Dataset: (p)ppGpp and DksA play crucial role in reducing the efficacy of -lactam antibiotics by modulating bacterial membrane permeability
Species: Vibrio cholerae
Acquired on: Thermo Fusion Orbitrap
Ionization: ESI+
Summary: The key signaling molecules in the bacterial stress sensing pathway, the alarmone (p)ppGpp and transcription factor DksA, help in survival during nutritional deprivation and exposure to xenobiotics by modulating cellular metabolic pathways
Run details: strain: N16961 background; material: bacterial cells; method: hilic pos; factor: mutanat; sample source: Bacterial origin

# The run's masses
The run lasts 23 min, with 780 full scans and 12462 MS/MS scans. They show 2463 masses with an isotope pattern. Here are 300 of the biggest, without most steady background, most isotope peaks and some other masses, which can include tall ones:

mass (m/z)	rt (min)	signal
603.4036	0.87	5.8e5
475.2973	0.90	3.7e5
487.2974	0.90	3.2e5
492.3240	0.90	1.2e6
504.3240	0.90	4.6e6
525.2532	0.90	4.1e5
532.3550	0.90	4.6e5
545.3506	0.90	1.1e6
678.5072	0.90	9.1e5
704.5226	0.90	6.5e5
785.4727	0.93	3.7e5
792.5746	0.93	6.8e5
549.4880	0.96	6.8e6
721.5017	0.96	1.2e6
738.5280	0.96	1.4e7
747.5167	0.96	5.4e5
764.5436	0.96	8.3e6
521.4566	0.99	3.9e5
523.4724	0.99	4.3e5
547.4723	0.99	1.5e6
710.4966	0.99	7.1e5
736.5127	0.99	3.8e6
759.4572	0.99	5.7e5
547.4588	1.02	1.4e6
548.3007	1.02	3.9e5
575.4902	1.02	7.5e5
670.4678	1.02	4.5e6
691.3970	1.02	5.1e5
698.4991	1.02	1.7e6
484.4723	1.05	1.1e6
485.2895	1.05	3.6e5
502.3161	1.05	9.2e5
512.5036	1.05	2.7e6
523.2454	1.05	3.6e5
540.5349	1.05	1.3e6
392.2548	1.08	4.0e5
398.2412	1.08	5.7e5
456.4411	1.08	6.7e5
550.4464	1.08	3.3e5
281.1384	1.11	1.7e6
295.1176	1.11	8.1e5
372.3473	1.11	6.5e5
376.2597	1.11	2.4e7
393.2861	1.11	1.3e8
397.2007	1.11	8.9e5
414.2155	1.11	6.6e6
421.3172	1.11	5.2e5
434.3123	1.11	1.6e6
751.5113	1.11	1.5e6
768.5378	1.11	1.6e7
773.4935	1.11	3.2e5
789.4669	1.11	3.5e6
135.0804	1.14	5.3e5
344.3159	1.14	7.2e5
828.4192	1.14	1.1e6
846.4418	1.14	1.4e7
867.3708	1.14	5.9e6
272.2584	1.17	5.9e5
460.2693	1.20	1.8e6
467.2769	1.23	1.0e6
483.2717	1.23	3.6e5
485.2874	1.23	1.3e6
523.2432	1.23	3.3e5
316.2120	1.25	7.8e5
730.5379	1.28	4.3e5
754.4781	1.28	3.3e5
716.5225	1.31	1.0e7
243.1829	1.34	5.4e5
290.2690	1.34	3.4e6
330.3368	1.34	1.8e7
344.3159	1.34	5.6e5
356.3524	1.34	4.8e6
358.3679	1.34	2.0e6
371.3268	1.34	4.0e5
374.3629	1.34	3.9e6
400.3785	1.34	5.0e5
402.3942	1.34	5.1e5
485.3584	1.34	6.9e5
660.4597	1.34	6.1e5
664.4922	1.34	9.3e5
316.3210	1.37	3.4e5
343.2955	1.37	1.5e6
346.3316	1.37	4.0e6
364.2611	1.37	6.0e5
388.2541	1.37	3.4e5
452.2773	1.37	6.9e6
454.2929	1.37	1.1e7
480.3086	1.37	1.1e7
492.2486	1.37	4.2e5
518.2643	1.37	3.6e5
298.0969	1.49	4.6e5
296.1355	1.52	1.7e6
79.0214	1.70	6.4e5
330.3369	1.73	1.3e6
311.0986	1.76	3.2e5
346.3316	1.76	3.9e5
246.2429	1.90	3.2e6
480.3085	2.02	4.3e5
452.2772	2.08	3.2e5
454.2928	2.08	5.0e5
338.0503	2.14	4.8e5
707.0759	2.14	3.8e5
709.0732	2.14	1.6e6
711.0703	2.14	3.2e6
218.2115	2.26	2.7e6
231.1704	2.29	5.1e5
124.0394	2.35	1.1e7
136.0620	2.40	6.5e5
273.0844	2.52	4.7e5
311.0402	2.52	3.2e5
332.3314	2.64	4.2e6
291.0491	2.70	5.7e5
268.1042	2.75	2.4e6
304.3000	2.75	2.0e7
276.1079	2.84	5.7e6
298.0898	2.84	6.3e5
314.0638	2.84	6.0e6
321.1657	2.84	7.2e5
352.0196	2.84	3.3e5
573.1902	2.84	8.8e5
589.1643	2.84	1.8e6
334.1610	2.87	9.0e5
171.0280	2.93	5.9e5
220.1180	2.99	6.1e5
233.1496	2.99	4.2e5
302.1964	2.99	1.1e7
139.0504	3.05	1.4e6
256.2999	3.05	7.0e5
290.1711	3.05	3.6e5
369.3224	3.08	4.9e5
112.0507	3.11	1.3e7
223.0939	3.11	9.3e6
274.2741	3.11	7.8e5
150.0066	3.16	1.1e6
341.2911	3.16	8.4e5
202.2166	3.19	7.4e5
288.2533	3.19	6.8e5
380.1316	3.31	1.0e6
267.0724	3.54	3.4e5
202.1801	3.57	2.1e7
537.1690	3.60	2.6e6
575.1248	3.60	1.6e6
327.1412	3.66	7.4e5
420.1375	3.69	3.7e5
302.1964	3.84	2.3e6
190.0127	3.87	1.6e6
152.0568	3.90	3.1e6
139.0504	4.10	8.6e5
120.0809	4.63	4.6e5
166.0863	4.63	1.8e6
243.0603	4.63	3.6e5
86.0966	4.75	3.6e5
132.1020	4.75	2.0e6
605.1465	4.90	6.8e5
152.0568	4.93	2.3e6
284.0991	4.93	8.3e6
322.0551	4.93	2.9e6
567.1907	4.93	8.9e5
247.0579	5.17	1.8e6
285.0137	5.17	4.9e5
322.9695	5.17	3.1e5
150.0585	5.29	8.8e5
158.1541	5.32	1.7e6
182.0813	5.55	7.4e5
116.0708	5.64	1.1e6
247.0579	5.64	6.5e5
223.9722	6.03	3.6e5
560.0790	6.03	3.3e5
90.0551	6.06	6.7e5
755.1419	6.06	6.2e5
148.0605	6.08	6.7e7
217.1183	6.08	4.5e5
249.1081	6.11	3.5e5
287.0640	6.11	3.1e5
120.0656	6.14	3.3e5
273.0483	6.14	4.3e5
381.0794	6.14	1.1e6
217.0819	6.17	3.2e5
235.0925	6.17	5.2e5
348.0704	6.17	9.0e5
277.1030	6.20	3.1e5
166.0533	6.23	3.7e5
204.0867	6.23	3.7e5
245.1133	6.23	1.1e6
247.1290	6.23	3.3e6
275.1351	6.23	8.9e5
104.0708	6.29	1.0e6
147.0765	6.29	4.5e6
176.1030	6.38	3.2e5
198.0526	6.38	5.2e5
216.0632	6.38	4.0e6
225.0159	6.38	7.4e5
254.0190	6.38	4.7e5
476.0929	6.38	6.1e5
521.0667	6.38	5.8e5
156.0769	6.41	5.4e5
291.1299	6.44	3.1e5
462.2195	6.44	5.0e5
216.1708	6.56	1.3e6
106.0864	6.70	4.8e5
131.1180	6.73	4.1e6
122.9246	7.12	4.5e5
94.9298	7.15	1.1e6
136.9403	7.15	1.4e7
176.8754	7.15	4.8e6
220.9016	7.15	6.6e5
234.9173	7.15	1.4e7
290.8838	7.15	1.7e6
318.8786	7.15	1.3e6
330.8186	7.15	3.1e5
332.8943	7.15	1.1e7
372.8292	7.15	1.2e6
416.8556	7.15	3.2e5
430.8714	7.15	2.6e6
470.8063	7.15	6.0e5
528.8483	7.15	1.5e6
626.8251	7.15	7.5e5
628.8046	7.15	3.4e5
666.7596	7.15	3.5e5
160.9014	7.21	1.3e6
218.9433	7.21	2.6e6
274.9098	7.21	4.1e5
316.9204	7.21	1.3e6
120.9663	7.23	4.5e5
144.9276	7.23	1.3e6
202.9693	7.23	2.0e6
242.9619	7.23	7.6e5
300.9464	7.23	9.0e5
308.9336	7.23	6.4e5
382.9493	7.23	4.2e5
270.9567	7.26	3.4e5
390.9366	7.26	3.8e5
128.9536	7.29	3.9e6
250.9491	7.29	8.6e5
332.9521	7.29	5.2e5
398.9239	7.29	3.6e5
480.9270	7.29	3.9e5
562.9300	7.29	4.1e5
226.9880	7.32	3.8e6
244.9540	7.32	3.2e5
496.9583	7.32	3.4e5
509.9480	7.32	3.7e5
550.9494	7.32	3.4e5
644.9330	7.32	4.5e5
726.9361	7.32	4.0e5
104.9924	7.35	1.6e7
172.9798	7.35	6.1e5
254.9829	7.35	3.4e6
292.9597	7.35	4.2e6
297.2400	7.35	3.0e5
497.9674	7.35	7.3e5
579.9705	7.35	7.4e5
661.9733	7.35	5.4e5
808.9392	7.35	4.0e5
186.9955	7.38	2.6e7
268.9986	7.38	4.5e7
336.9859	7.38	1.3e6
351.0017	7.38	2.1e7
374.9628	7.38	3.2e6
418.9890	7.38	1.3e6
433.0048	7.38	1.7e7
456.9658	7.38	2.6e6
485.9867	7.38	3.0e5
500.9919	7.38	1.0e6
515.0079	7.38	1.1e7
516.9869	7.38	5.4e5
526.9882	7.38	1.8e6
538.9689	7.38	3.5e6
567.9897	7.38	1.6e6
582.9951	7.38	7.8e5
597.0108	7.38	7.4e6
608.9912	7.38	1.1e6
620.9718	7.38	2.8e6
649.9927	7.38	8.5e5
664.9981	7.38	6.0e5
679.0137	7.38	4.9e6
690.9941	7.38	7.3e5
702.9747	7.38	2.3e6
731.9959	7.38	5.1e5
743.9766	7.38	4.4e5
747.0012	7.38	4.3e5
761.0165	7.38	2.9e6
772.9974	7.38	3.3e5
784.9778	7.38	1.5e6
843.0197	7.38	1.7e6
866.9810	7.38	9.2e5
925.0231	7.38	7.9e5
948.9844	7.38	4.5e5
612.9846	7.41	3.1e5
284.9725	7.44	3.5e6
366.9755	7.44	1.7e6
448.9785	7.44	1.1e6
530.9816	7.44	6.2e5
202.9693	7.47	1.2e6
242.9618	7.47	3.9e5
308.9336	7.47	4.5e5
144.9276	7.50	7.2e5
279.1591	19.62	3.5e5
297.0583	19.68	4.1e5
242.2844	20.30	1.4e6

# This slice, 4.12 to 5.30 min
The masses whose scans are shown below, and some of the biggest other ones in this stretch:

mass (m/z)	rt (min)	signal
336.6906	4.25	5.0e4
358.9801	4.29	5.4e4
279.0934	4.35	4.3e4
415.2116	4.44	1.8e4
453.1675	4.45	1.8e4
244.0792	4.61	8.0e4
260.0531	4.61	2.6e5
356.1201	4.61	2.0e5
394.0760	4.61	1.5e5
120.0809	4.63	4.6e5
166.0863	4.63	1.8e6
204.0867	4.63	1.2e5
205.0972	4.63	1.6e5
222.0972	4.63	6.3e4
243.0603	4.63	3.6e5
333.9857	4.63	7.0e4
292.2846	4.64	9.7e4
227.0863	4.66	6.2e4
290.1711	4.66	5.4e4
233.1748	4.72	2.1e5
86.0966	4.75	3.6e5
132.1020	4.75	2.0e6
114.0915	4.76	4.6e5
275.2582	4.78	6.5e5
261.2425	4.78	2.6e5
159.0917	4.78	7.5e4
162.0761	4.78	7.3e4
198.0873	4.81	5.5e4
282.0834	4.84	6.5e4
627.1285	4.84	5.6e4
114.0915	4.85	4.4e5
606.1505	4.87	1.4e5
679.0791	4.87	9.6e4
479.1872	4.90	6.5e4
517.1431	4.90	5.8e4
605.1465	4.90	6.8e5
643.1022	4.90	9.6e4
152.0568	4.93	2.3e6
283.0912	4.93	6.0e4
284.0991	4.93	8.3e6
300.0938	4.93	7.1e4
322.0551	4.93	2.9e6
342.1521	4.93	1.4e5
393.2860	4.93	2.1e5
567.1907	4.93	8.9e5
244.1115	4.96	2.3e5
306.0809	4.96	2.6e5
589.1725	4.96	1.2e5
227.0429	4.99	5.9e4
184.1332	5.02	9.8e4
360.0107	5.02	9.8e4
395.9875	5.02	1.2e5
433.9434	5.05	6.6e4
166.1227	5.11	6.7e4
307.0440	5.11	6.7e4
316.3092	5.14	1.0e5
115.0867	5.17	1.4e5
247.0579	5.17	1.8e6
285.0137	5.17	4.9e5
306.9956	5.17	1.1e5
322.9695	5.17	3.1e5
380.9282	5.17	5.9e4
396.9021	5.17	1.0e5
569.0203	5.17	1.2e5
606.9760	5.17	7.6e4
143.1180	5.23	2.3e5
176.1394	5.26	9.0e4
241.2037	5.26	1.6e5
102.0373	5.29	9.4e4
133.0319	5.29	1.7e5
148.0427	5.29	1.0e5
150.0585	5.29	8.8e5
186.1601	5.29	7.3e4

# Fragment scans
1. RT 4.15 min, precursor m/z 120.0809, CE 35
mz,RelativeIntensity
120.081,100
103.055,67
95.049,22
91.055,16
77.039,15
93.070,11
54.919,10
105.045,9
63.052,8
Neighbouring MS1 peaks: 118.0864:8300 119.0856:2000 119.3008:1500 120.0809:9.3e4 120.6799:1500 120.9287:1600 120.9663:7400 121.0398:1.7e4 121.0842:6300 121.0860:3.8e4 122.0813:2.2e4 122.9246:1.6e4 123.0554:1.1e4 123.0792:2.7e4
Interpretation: Neutral losses: NH3 to 103.055, HCN to 93.070.

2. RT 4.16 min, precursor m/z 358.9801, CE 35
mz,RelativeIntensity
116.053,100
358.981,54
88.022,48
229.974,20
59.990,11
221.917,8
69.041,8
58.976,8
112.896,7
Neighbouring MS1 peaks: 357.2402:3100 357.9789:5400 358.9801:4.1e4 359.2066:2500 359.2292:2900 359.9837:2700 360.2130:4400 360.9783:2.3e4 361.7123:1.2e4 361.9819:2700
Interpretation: Likely aluminium adduct ion: AlC15H8O7S+. (p = 0.62)

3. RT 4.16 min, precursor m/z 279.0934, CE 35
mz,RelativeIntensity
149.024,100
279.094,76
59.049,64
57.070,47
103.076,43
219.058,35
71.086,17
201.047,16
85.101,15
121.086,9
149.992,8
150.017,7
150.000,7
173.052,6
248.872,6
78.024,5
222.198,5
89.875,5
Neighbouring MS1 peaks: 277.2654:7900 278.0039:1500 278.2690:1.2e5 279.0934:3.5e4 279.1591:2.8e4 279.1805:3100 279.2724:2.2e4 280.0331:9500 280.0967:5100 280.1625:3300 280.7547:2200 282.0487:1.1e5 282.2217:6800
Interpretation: Ion formula probably C18H16OP+. The spectrum may be mixed.

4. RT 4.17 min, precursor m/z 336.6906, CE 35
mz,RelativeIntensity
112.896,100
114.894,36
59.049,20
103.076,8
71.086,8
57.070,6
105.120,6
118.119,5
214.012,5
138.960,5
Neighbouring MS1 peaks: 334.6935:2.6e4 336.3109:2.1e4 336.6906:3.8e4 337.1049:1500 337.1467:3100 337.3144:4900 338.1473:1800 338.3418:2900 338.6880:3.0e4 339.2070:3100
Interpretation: Reads as inorganic or metal-containing ion. (p = 0.80)

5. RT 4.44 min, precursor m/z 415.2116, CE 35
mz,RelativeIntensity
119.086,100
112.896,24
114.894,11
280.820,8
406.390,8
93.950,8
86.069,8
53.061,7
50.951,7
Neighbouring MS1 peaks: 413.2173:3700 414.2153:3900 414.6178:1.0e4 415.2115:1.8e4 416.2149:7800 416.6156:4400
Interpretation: Ion formula probably C24H31O6+. This scan alone may not settle the call. (p = 0.81).
Annotated peaks: 119.086 C9H11+
Chance of each structure: Schizandrin, COc1cc2c(c(OC)c1OC)-c1c(cc(OC)c(OC)c1OC)CC(C)(O)C(C)C2 as [M+H-H2O]+ 26% | Dimethyldibenzylidene sorbitol, Cc1ccc(C2OC3COC(c4ccc(C)c(C)c4)OC3C(C(O)CO)O2)cc1C as [M+H]+ 5% | CCc1ccc(C2OC3COC(c4ccc(CC)cc4)OC3C(C(O)CO)O2)cc1 as [M+H]+ 3% | other 66%

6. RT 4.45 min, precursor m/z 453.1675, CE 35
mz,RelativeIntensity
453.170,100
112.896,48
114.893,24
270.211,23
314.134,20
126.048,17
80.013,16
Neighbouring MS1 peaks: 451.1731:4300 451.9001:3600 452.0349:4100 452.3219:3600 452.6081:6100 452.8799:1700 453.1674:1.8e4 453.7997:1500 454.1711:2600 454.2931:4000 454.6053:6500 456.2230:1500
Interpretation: Ion formula probably C24H30KO6+. Another ion of the same compound would help confirm this. Some main peaks are unassigned, so the spectrum may be mixed.

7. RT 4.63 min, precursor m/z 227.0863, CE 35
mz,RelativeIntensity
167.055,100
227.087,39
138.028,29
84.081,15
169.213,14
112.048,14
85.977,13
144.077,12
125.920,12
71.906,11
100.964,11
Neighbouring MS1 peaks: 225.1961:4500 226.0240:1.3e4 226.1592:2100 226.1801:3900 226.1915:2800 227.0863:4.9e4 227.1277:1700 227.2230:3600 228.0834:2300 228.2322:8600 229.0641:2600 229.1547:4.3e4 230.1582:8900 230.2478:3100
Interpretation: Reads as siloxane background ion. (p = 0.95)

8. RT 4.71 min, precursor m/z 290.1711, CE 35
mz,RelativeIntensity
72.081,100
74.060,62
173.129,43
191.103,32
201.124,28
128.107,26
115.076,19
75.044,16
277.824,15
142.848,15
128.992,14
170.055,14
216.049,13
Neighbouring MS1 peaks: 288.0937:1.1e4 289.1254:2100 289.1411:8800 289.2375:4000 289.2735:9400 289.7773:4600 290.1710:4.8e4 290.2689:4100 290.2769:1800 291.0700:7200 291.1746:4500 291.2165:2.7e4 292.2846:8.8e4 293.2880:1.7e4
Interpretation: Tentatively Val-Thr-Ala, CC(NC(=O)C(NC(=O)C(N)C(C)C)C(C)O)C(=O)O or a related isomer (C12H23N3O5, [M+H]+). (p = 0.50).
Annotated peaks: 201.124 C9H17N2O3+ | 191.103 C7H15N2O4+ | 173.129 C8H17N2O2+ | 128.107 C7H14NO+ | 115.076 C6H11O2+ | 75.044 C3H7O2+ | 74.060 C3H8NO+ | 72.081 C4H10N+
Chance of each structure for C12H23N3O5 [M+H]+: Val-Thr-Ala, CC(NC(=O)C(NC(=O)C(N)C(C)C)C(C)O)C(=O)O 26% | other 74%

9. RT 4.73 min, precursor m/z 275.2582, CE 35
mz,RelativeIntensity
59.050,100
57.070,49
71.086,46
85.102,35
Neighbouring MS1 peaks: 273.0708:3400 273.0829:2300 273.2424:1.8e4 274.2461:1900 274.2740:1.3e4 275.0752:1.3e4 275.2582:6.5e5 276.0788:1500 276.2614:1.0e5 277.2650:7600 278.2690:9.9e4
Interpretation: Ion C16H35O3+, likely [M+H]+ of C16H34O3; structure open. (p = 0.99).
Annotated peaks: 85.102 C6H13+ | 71.086 C5H11+ | 59.050 C3H7O+ | 57.070 C4H9+
Chance of each structure for C16H34O3 [M+H]+: 1-(1-decoxypropan-2-yloxy)propan-2-ol, CCCCCCCCCCOCC(C)OCC(C)O 11% | CC(C)CCCC(C)CCOCC(C)OCC(C)O (in silico) 8% | other 81%

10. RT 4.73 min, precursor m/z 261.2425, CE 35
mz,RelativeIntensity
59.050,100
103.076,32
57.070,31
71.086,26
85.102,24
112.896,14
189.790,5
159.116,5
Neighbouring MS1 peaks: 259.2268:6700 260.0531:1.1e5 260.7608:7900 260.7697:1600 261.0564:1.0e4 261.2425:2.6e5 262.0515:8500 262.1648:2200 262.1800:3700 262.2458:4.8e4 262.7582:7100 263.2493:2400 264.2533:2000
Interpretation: Ion C15H33O3+, likely [M+H]+ of C15H32O3; structure open. (p = 0.97). Class: Organooxygen compounds.
Annotated peaks: 103.076 C5H11O2+ | 85.102 C6H13+ | 71.086 C5H11+ | 59.050 C3H7O+ | 57.070 C4H9+
Chance of each structure for C15H32O3 [M+H]+: 1-[2-(2-methoxyethoxy)ethoxy]decane, CCCCCCCCCCOCCOCCOC 45% | other 55%

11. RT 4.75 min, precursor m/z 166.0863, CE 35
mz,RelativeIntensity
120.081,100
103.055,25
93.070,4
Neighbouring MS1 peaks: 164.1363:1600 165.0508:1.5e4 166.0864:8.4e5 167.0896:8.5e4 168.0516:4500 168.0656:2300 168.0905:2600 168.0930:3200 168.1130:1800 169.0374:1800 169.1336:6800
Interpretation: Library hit: Phenylalanine; C9H11NO2; [M+H]+; NC(Cc1ccccc1)C(=O)O.
Annotated peaks: 120.081 C8H10N+ | 103.055 C8H7+ | 93.070 C7H9+

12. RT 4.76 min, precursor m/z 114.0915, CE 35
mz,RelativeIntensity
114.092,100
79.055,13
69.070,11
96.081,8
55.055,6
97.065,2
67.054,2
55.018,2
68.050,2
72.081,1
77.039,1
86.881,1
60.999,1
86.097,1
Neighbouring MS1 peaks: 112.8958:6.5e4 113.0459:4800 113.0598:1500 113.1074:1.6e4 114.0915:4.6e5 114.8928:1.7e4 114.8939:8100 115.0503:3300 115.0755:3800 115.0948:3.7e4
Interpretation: Ion formula C6H12NO+; adduct and structure open. (p = 1.00).
Annotated peaks: 114.092 C6H12NO+ (precursor) | 97.065 C6H9O+ | 96.081 C6H10N+ | 86.097 C5H12N+ | 79.055 C6H7+ | 72.081 C4H10N+ | 69.070 C5H9+ | 68.050 C4H6N+ | 67.054 C5H7+ | 55.055 C4H7+ | 55.018 C3H3O+

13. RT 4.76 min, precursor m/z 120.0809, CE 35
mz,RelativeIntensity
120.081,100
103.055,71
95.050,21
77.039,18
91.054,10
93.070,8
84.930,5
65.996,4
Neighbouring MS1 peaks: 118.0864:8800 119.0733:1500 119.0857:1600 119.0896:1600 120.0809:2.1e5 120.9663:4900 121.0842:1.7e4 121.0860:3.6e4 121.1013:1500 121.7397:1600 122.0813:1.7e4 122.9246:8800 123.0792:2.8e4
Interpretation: Comes out with scan 11, whose fragments include this mass, so it may be a piece formed before the scan. Without that clue: Ion formula C8H10N+; adduct and structure open. May be an in-source fragment. (p = 1.00).
Annotated peaks: 120.081 C8H10N+ (precursor) | 103.055 C8H7+ | 93.070 C7H9+ | 91.054 C7H7+ | 77.039 C6H5+

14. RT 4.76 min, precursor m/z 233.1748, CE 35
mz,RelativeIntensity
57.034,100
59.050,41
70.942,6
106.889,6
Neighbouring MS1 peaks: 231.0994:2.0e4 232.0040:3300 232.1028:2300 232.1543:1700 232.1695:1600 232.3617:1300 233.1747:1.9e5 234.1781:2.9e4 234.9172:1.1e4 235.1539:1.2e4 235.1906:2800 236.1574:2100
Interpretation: Ion formula C12H25O4+; adduct and structure open. (p = 0.98).
Annotated peaks: 59.050 C3H7O+ | 57.034 C3H5O+
Chance of each structure: 3-[3-(3-prop-2-enoxypropoxy)propoxy]propan-1-ol, C=CCOCCCOCCCOCCCO as [M+H]+ 8% | Tetrapropylene glycol, CC(O)COC(C)COC(C)COC(C)CO as [M+H-H2O]+ 6% | CC=COC(C)COCC(C)OCC(C)O as [M+H]+ (in silico) 4% | other 82%

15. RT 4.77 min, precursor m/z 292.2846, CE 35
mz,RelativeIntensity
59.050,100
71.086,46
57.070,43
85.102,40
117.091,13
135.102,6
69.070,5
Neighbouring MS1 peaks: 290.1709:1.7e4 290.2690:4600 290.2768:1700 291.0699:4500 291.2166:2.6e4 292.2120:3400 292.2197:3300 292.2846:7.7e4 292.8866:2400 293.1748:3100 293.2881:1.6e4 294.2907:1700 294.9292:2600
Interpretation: Ion C16H38NO3+, likely [M+NH4]+ of C16H34O3; structure open. (p = 0.95).
Annotated peaks: 135.102 C6H15O3+ | 117.091 C6H13O2+ | 85.102 C6H13+ | 71.086 C5H11+ | 69.070 C5H9+ | 59.050 C3H7O+ | 57.070 C4H9+

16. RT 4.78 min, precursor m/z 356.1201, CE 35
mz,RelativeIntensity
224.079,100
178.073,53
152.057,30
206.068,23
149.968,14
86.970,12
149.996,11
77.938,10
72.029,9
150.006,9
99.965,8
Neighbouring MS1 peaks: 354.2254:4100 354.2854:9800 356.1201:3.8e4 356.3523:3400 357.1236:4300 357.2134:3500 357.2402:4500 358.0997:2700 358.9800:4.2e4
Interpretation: Ion C13H18N5O7+, likely [M+H]+ of C13H17N5O7; structure open. (p = 0.96). Class: Purine nucleosides.
Annotated peaks: 224.079 C8H10N5O3+ | 206.068 C8H8N5O2+ | 178.073 C7H8N5O+ | 152.057 C5H6N5O+ | 149.968 C2NO7+
Chance of each structure for C13H17N5O7 [M+H]+: CC(Nc1nc(O)c2ncn(C3OC(CO)C(O)C3O)c2n1)C(=O)O 24% | O=C(O)CCNc1nc2c(ncn2C2OC(CO)C(O)C2O)c(=O)[nH]1 4% | CC(=O)C(O)Nc1nc2c(ncn2C2OC(CO)C(O)C2O)c(=O)[nH]1 (in silico) 4% | other 68%

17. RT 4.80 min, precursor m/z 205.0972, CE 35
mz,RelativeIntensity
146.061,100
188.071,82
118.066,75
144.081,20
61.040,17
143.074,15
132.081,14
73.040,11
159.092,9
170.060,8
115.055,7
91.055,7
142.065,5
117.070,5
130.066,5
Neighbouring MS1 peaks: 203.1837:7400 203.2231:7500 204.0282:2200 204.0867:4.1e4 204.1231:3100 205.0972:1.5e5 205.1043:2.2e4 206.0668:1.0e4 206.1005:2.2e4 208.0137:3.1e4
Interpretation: Tryptophan, C11H12N2O2, [M+H]+, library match (level 2). SMILES NC(Cc1c[nH]c2ccccc12)C(=O)O. Class: Organoheterocyclic compounds / Indoles and derivatives.
Annotated peaks: 188.071 C11H10NO2+ | 170.060 C11H8NO+ | 159.092 C10H11N2+ tryptophan immonium | 146.061 C9H8NO+ | 144.081 C10H10N+ | 143.074 C10H9N+• | 142.065 C10H8N+ | 132.081 C9H10N+ | 130.066 C9H8N+ indolylmethyl (quinolinium) | 118.066 C8H8N+ | 117.070 C9H9+ | 115.055 C9H7+ | 91.055 C7H7+

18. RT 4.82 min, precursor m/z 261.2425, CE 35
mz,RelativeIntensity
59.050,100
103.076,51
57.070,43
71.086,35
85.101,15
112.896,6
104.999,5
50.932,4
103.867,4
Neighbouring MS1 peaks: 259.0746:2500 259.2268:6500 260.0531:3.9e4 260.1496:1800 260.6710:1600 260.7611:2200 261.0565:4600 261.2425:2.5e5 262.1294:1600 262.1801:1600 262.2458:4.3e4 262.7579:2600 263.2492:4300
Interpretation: Ion C15H33O3+, likely [M+H]+ of C15H32O3; structure open. (p = 0.97).
Annotated peaks: 103.076 C5H11O2+ | 85.101 C6H13+ | 71.086 C5H11+ | 59.050 C3H7O+ | 57.070 C4H9+
Chance of each structure for C15H32O3 [M+H]+: 1-[2-(2-methoxyethoxy)ethoxy]decane, CCCCCCCCCCOCCOCCOC 45% | other 55%

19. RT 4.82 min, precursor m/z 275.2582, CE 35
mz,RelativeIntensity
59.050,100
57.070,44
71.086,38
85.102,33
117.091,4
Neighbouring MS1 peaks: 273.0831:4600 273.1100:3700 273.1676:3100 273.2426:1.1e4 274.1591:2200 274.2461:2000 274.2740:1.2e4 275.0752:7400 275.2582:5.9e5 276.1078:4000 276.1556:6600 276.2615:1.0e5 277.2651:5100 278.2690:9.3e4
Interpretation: Ion C16H35O3+, likely [M+H]+ of C16H34O3; structure open. (p = 0.99).
Annotated peaks: 117.091 C6H13O2+ | 85.102 C6H13+ | 71.086 C5H11+ | 59.050 C3H7O+ | 57.070 C4H9+
Chance of each structure for C16H34O3 [M+H]+: 1-(1-decoxypropan-2-yloxy)propan-2-ol, CCCCCCCCCCOCC(C)OCC(C)O 11% | CC(C)CCCC(C)CCOCC(C)OCC(C)O (in silico) 8% | other 81%

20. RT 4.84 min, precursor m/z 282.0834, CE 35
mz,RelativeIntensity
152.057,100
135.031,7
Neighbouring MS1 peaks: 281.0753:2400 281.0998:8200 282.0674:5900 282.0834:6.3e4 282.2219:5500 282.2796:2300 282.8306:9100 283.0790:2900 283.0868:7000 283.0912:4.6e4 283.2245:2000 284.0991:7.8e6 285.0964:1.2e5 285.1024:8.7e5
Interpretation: Ion C10H12N5O5+, likely [M+H]+ of C10H11N5O5; structure open. (p = 0.89).
Annotated peaks: 152.057 C5H6N5O+ | 135.031 C5H3N4O+
Chance of each structure for C10H11N5O5 [M+H]+: N=C1N=C2C(=NCN2C(C=O)OC(C=O)CO)C(=O)N1 10% | Nc1nc2c(ncn2C2OC(C=O)C(O)C2O)c(=O)[nH]1 8% | other 82%

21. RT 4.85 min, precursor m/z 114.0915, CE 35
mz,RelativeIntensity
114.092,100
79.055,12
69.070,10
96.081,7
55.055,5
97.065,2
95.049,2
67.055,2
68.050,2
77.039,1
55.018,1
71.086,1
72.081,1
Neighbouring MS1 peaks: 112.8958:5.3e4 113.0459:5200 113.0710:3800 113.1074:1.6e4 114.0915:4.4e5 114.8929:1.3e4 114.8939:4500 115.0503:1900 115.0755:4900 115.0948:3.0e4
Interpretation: Ion formula C6H12NO+; adduct and structure open. (p = 1.00).
Annotated peaks: 114.092 C6H12NO+ (precursor) | 97.065 C6H9O+ | 96.081 C6H10N+ | 79.055 C6H7+ | 72.081 C4H10N+ | 71.086 C5H11+ | 69.070 C5H9+ | 68.050 C4H6N+ | 67.055 C5H7+ | 55.055 C4H7+ | 55.018 C3H3O+

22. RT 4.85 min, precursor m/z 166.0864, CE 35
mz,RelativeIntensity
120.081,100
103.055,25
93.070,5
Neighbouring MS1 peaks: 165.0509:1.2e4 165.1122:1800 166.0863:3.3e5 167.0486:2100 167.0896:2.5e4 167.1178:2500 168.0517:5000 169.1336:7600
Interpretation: [M+H]+, C9H11NO2, NC(Cc1ccccc1)C(=O)O, Phenylalanine [level 2].
Annotated peaks: 120.081 C8H10N+ | 103.055 C8H7+ | 93.070 C7H9+

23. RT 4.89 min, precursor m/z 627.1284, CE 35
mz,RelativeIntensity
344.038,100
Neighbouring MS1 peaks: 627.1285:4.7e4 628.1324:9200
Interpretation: Ion formula probably C20H25KN10NaO10+. Another ion of the same compound would help confirm this. (p = 0.65)

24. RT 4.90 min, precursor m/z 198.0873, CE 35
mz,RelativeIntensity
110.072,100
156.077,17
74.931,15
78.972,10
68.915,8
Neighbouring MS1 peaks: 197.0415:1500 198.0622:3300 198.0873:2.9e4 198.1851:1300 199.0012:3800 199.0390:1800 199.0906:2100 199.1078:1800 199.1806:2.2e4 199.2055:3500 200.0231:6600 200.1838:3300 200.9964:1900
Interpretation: Ion C8H12N3O3+, likely [M+H]+ of C8H11N3O3; structure open. (p = 0.71).
Annotated peaks: 156.077 C6H10N3O2+ | 110.072 C5H8N3+
Chance of each structure for C8H11N3O3 [M+H]+: N-Acetylhistidine, CC(=O)NC(Cc1cnc[nH]1)C(=O)O 21% | other 79%

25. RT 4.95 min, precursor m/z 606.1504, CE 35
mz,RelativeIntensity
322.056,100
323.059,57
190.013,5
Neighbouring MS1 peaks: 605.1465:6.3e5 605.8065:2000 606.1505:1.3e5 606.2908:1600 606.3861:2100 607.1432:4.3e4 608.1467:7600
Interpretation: Unassigned.

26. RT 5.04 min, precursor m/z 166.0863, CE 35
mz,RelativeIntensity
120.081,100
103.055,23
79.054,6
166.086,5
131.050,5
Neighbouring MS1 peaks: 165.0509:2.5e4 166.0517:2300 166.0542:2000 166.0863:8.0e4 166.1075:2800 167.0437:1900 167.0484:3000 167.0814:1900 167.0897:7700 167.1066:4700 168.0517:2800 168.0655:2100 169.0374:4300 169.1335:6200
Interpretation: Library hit: Phenylalanine; C9H11NO2; [M+H]+; NC(Cc1ccccc1)C(=O)O.
Annotated peaks: 166.086 C9H12NO2+ (precursor) | 131.050 C9H7O+ | 120.081 C8H10N+ | 103.055 C8H7+ | 79.054 C6H7+

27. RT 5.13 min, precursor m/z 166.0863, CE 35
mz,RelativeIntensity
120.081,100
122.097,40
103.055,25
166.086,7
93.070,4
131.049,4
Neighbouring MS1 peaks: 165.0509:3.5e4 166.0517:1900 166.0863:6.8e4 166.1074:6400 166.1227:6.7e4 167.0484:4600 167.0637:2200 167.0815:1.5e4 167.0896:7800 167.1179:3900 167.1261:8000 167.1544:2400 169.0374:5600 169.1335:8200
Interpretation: [M+H]+ of C9H11NO2. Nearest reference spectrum Phenylalanine, NC(Cc1ccccc1)C(=O)O; the fit is partial, so an isomer is as likely. Class: Organic acids and derivatives / Carboxylic acids and derivatives.
Annotated peaks: 166.086 C9H12NO2+ (precursor) | 131.049 C9H7O+ | 120.081 C8H10N+ | 103.055 C8H7+ | 93.070 C7H9+

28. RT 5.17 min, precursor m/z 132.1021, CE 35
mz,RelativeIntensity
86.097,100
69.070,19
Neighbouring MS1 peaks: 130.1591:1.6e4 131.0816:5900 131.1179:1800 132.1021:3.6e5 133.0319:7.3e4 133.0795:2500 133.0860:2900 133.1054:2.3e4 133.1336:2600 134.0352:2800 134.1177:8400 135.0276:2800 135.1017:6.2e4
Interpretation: Ion C6H14NO2+, likely [M+H]+ of C6H13NO2; structure open. (p = 0.87).
Annotated peaks: 86.097 C5H12N+ | 69.070 C5H9+
Chance of each structure for C6H13NO2 [M+H]+: Isoleucine, CCC(C)C(N)C(=O)O 37% | Leucine, CC(C)CC(N)C(=O)O 7% | Norleucine, CCCCC(N)C(=O)O 6% | other 50%

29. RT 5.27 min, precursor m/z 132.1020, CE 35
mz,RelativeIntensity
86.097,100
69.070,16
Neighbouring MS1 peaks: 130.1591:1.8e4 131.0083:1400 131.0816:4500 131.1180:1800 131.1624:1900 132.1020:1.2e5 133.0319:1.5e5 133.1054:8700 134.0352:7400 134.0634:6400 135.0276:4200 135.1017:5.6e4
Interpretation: [M+H]+ of C6H13NO2; probably Isoleucine, CCC(C)C(N)C(=O)O or a near isomer. (p = 0.83). Class: Carboxylic acids and derivatives.
Annotated peaks: 86.097 C5H12N+ | 69.070 C5H9+

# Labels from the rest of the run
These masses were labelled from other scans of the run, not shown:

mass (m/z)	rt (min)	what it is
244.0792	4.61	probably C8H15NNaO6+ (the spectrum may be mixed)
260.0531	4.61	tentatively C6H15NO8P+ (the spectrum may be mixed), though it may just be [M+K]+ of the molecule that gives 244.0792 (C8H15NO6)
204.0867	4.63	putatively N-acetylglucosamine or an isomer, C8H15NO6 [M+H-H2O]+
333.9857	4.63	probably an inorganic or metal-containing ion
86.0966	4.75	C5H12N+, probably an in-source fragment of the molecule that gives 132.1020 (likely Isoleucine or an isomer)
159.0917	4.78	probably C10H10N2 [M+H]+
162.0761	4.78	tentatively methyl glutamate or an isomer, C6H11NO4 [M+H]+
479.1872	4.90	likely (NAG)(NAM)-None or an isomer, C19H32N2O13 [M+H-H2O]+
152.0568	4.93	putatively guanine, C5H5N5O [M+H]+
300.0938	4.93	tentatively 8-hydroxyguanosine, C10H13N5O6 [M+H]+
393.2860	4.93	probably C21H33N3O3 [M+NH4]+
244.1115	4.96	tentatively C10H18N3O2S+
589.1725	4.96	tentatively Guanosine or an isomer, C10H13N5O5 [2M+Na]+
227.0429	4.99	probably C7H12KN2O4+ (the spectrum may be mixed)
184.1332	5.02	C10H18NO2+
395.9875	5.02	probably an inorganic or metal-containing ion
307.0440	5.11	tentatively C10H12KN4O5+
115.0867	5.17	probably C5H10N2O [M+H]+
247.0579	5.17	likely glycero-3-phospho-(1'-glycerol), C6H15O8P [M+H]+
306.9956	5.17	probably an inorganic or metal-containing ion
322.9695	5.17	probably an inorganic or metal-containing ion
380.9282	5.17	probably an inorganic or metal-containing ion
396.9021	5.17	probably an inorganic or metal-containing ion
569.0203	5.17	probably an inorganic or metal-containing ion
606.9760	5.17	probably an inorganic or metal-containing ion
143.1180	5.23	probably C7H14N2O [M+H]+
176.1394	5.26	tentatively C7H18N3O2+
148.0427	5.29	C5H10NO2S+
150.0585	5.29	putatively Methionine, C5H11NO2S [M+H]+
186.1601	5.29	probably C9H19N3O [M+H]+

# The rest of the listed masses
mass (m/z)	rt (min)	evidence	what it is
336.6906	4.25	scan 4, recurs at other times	probably an inorganic or metal-containing ion (perhaps background, or a peak's tail)
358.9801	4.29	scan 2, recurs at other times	probably an aluminium adduct ion (perhaps background, or a peak's tail)
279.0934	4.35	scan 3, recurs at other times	tentatively C18H16OP+ (the spectrum may be mixed) (perhaps background, or a peak's tail)
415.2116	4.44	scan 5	tentatively C24H31O6+
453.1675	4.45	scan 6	tentatively C24H30KO6+ (the spectrum may be mixed)
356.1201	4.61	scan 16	probably C13H17N5O7 [M+H]+
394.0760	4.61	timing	probably [M+K]+ of the molecule that gives 356.1201 (C13H17N5O7)
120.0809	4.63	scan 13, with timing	C8H10N+, probably an in-source fragment of the molecule that gives 166.0863 (putatively Phenylalanine)
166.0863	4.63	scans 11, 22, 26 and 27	putatively Phenylalanine, C9H11NO2 [M+H]+
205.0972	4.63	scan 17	putatively Tryptophan, C11H12N2O2 [M+H]+
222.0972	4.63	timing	probably [M+H]+ of the molecule that gives 204.0867 (putatively N-acetylglucosamine or an isomer)
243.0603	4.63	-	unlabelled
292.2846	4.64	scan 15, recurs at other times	probably C16H34O3 [M+NH4]+ (perhaps background, or a peak's tail)
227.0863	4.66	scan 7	probably a siloxane background ion
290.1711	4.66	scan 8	tentatively Val-Thr-Ala or an isomer, C12H23N3O5 [M+H]+
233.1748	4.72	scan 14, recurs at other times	C12H25O4+ (perhaps background, or a peak's tail)
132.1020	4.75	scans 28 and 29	likely Isoleucine or an isomer, C6H13NO2 [M+H]+
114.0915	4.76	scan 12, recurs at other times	C6H12NO+ (perhaps background, or a peak's tail)
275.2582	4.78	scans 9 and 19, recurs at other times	probably C16H34O3 [M+H]+ (perhaps background, or a peak's tail)
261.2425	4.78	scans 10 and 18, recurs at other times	probably C15H32O3 [M+H]+ (perhaps background, or a peak's tail)
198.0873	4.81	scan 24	probably C8H11N3O3 [M+H]+
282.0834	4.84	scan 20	probably C10H11N5O5 [M+H]+
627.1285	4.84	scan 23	tentatively C20H25KN10NaO10+
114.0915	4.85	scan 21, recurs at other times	C6H12NO+ (perhaps background, or a peak's tail)
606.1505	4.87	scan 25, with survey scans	probably an isotope peak of 605.1465
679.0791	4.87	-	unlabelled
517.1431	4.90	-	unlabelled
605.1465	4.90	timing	probably [2M+K]+ of the molecule that gives 589.1725 (tentatively Guanosine or an isomer)
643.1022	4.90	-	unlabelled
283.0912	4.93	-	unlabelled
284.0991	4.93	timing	probably [M+H]+ of the molecule that gives 589.1725 (tentatively Guanosine or an isomer)
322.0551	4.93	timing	probably [M+K]+ of the molecule that gives 589.1725 (tentatively Guanosine or an isomer)
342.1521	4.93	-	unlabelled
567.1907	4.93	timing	probably [2M+H]+ of the molecule that gives 589.1725 (tentatively Guanosine or an isomer)
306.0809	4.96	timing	probably [M+Na]+ of the molecule that gives 589.1725 (tentatively Guanosine or an isomer)
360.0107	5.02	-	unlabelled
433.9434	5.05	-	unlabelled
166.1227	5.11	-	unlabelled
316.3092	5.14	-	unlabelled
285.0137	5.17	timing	probably [M+K]+ of the molecule that gives 247.0579 (likely glycero-3-phospho-(1'-glycerol))
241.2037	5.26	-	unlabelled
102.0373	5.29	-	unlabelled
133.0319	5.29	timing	probably [M+H-NH3]+ of the molecule that gives 150.0585 (putatively Methionine)

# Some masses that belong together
- At 4.61 min, 2 masses probably come from one molecule, C13H17N5O7: 356.1201 [M+H]+ and 394.0760 [M+K]+.
- At 4.63 min, 2 masses probably come from one molecule, putatively Phenylalanine (C9H11NO2): 166.0863 [M+H]+ and 120.0809 fragment.
- At 4.63 min, 2 masses probably come from one molecule, putatively N-acetylglucosamine or an isomer (C8H15NO6): 204.0867 [M+H-H2O]+ and 222.0972 [M+H]+.
- At 4.75 min, 2 masses probably come from one molecule, likely Isoleucine or an isomer (C6H13NO2): 132.1020 [M+H]+ and 86.0966 fragment.
- At 4.96 min, 6 masses probably come from one molecule, tentatively Guanosine or an isomer (C10H13N5O5): 589.1725 [2M+Na]+, 284.0991 [M+H]+, 306.0809 [M+Na]+, 322.0551 [M+K]+, 567.1907 [2M+H]+ and 605.1465 [2M+K]+.
- At 5.17 min, 2 masses probably come from one molecule, likely glycero-3-phospho-(1'-glycerol) (C6H15O8P): 247.0579 [M+H]+ and 285.0137 [M+K]+.
- At 5.29 min, 2 masses probably come from one molecule, putatively Methionine (C5H11NO2S): 150.0585 [M+H]+ and 133.0319 [M+H-NH3]+.